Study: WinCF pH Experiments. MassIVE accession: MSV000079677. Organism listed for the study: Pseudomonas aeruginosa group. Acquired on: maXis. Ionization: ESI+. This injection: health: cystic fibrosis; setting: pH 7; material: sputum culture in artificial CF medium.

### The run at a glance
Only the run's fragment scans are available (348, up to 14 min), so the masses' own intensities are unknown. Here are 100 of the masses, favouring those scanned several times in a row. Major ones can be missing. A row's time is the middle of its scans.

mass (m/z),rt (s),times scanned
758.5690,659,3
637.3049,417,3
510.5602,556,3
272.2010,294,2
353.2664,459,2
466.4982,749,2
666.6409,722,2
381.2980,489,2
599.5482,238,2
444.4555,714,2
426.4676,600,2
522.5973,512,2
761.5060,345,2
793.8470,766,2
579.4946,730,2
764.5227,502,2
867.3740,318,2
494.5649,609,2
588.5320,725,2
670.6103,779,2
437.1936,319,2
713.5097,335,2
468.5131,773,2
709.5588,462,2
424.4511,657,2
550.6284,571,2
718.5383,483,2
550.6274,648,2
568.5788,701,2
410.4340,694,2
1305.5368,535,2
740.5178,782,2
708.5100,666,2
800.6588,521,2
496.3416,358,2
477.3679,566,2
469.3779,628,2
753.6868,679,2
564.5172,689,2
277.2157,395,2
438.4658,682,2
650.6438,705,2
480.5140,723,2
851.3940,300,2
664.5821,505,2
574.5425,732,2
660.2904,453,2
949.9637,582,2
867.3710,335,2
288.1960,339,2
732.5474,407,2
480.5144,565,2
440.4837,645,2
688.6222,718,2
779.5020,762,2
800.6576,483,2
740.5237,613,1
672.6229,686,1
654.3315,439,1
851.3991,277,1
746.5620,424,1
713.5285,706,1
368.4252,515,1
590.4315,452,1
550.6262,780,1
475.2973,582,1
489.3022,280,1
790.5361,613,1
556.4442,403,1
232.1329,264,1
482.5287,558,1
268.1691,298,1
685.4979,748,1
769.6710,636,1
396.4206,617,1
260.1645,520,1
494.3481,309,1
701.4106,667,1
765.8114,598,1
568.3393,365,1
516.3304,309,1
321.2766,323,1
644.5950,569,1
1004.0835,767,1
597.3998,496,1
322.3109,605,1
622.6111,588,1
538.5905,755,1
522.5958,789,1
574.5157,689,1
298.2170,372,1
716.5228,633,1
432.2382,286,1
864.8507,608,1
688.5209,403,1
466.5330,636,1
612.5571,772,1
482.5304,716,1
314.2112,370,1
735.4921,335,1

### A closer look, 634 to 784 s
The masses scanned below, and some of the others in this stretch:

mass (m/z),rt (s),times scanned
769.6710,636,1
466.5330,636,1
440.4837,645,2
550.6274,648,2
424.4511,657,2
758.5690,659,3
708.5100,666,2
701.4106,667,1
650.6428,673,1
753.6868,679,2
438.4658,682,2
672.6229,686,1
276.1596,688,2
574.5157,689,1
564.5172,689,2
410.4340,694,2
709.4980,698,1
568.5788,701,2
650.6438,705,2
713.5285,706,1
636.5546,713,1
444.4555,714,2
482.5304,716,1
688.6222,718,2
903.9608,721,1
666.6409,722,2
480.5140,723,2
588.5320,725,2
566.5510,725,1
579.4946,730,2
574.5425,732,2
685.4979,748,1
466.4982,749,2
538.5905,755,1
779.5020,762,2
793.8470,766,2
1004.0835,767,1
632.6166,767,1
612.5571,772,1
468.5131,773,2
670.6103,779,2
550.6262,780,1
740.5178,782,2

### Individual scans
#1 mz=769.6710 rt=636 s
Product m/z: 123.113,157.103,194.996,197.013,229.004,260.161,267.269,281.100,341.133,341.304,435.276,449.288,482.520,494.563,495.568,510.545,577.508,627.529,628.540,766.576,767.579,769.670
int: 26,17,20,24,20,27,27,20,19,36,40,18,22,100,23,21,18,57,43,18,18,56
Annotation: Tentative composition C50H89O5+.

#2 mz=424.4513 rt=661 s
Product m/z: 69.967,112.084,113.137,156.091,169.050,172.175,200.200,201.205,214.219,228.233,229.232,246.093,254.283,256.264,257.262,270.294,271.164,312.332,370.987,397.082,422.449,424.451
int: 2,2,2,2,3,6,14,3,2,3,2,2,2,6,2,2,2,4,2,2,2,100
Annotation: Tentative composition C28H58NO+.

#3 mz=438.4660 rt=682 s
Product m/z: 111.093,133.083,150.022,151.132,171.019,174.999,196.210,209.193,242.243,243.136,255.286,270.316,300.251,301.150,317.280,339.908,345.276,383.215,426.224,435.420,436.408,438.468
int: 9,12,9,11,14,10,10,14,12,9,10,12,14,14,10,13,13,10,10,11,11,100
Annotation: Tentative composition C29H60NO+. This scan alone may not settle the call. Some main peaks are unassigned, so the spectrum may be mixed.

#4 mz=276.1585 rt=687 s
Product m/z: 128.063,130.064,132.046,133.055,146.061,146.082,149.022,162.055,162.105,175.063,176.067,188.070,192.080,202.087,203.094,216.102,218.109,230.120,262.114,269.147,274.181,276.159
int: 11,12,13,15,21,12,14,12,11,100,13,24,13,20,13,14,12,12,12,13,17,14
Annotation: C16H22NO3+; most likely C16H21NO3 as [M+H]+. No structure assigned.
Fragment ions:
128.063: C10H8+•
146.082: C6H12NO3+
162.055: C9H8NO2+
175.063: C10H9NO2+•
188.070: C11H10NO2+ loss of C5H12O
192.080: C14H10N+
202.087: C12H12NO2+ loss of C4H10O
203.094: C12H13NO2+•
216.102: C13H14NO2+ loss of C3H8O
276.159: precursor
Candidates for C16H21NO3 [M+H]+, with the chance of each:
CCCC(O)CCCc1nc2ccccc2c(O)c1O (in silico): 10%
3-hydroxy-2-(7-hydroxyheptyl)-1H-quinolin-4-one, OCCCCCCCc1nc2ccccc2c(O)c1O (in silico): 9%
not listed: 81%

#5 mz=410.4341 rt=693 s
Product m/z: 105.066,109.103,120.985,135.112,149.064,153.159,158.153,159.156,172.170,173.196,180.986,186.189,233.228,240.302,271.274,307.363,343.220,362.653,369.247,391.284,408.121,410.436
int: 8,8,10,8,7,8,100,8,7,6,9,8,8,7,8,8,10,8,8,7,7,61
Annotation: Tentative composition C27H56NO+. This scan alone may not settle the call.
Fragment ions:
158.153: C9H20NO+
172.170: C10H22NO+
410.436: precursor

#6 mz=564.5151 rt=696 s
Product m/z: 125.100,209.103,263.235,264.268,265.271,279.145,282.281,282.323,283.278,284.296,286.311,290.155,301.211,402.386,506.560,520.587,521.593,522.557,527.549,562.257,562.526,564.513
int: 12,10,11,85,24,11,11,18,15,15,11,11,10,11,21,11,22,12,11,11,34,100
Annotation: Formula: undetermined. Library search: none.

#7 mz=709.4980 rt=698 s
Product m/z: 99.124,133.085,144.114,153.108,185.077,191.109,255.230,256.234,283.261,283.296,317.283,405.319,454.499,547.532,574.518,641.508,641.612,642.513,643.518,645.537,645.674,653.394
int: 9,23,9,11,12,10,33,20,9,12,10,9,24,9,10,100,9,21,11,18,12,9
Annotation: Formula: undetermined. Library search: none.

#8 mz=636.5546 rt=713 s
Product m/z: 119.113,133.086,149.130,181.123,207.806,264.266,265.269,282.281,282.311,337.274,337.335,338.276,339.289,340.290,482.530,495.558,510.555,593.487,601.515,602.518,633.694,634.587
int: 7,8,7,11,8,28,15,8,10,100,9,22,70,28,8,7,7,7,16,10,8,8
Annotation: diacylglycerol; DG 18:1_18:2; C39H70O5; [M+NH4]+.
Fragment ions:
181.123: C11H17O2+
337.274: C21H37O3+
339.289: C21H39O3+
482.530: C32H68NO+
601.515: C39H69O4+ loss of H2O + NH3

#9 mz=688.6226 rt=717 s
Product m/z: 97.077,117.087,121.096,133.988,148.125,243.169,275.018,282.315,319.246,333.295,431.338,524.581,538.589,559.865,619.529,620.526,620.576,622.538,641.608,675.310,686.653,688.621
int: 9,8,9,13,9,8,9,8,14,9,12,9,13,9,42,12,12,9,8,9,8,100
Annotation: Ion formula C42H83NNaO4+; adduct and structure open. Another ion of the same compound would help confirm this.

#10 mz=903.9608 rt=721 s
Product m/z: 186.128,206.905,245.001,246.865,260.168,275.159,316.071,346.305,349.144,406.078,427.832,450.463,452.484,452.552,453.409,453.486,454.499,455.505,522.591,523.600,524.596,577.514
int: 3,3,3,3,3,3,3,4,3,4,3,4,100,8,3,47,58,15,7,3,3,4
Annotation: Tentative composition C60H123N2O2+. Another ion of the same compound would help confirm this.
Fragment ions:
452.484: C30H62NO+
454.499: C30H64NO+

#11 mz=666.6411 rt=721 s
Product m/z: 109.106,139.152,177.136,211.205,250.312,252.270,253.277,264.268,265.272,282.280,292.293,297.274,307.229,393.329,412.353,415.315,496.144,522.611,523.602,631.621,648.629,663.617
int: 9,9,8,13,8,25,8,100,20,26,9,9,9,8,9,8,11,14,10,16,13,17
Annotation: Likely the lipid Cer 42:1;O3 (C42H83NO4, [M+H]+).
Fragment ions:
211.205: C14H27O+
252.270: C17H34N+
264.268: C18H34N+
282.280: C18H36NO+
648.629: C42H82NO3+ loss of H2O

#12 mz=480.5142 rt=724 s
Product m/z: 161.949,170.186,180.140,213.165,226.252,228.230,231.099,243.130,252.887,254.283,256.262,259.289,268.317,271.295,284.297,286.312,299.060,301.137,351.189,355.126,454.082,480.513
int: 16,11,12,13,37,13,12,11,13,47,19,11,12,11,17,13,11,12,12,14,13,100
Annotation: Tentative composition C32H66NO+.

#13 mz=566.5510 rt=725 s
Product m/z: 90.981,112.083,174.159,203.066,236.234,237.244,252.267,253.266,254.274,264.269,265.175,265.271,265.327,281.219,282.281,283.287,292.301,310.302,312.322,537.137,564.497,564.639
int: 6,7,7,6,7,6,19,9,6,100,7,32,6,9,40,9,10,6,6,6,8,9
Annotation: Cer 18:1;O2/18:0, C36H71NO3, [M+H]+; ceramide by its class-specific fragments.
Fragment ions:
252.267: C17H34N+
264.269: C18H34N+
282.281: C18H36NO+
292.301: C20H38N+

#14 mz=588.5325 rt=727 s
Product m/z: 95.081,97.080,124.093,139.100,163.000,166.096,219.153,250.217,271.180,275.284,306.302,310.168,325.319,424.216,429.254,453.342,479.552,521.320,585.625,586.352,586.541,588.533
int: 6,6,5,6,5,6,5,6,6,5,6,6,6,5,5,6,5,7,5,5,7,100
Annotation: Comes out with scan 13, and the two masses fit one molecule, C36H71NO3, as [M+H]+ there and [M+Na]+ here. So this ion is probably C36H71NNaO3+.

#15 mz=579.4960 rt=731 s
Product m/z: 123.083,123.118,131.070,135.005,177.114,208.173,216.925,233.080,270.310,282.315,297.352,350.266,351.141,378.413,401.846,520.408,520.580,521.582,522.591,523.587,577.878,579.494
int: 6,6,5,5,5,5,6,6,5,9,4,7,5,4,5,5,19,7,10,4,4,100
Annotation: Formula: undetermined. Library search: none.

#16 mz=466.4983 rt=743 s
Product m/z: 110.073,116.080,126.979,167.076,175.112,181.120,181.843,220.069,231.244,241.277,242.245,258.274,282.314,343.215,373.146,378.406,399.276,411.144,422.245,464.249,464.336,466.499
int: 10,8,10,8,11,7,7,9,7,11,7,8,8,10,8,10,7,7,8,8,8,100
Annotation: Tentative composition C31H64NO+.

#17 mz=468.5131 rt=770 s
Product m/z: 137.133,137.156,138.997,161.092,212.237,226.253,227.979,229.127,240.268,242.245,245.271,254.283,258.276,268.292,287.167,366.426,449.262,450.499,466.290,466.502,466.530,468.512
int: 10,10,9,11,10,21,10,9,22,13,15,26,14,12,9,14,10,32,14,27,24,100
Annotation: Tentative composition C31H66NO+.

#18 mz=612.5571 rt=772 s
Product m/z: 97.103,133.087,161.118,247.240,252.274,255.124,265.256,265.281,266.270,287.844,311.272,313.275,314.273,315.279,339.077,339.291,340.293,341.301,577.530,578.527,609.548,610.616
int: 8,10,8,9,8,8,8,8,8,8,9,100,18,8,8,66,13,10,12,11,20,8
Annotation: Ion formula C37H74NO5+; adduct and structure open.
Fragment ions:
161.118: C8H17O3+
247.240: C18H31+
311.272: C23H35+
339.291: C21H39O3+

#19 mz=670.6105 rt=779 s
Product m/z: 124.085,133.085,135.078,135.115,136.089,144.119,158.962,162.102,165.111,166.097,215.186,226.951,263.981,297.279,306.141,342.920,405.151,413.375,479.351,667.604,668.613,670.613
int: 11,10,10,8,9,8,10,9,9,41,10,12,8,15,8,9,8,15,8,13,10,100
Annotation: Ion formula C42H81NNaO3+; adduct and structure open. Another ion of the same compound would help confirm this.

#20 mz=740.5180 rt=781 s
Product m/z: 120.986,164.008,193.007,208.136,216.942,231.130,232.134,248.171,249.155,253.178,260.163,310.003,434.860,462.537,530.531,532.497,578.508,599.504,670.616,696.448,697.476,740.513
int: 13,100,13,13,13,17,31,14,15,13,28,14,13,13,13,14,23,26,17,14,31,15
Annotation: Tentatively the lipid PE 34:1 (C39H76NO8P, [M+Na]+). This scan alone may not settle the call.
Fragment ions:
164.008: C2H8NNaO4P+
232.134: C14H18NO2+
530.531: C36H68NO+
697.476: C37H71NaO8P+ loss of C2H5N
740.513: precursor

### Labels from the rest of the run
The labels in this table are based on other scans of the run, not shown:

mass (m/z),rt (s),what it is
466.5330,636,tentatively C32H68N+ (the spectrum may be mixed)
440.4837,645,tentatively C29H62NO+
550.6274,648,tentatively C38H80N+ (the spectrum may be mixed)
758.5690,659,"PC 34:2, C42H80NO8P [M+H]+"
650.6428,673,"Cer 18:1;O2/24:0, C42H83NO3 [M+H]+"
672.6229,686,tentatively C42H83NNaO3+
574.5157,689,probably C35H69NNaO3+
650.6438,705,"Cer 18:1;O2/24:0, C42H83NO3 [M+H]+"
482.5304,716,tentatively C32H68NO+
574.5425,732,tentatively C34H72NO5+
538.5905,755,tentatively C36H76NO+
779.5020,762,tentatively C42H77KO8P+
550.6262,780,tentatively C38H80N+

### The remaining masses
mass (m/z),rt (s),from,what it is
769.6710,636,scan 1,tentatively C50H89O5+
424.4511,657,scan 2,tentatively C28H58NO+
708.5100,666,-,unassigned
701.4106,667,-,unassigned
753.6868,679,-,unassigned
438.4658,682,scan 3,tentatively C29H60NO+ (the spectrum may be mixed)
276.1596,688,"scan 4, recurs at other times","probably C16H21NO3 [M+H]+ (perhaps background, or a peak's tail)"
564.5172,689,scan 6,unassigned
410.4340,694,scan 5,tentatively C27H56NO+
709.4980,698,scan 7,unassigned
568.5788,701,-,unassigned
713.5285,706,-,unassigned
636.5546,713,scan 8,"DG 18:1_18:2, C39H70O5 [M+NH4]+"
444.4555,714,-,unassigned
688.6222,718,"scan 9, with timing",probably [M+Na]+ of the molecule that gives 666.6409 (likely Cer 42:1;O3)
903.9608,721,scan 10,tentatively C60H123N2O2+
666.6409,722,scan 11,"likely Cer 42:1;O3, C42H83NO4 [M+H]+"
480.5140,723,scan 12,tentatively C32H66NO+
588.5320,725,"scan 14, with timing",probably [M+Na]+ of the molecule that gives 566.5510 (Cer 18:1;O2/18:0)
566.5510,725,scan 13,"Cer 18:1;O2/18:0, C36H71NO3 [M+H]+"
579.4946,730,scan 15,unassigned
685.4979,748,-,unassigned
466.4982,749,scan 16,tentatively C31H64NO+
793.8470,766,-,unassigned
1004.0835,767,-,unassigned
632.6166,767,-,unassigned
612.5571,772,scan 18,C37H74NO5+
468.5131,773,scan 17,tentatively C31H66NO+
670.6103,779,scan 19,probably C42H81NNaO3+
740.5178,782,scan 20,"tentatively PE 34:1, C39H76NO8P [M+Na]+"

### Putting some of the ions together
- At 722 s, 2 masses probably come from one molecule, likely Cer 42:1;O3 (C42H83NO4): 666.6409 [M+H]+ and 688.6222 [M+Na]+.
- At 725 s, 2 masses probably come from one molecule, Cer 18:1;O2/18:0 (C36H71NO3): 566.5510 [M+H]+ and 588.5320 [M+Na]+.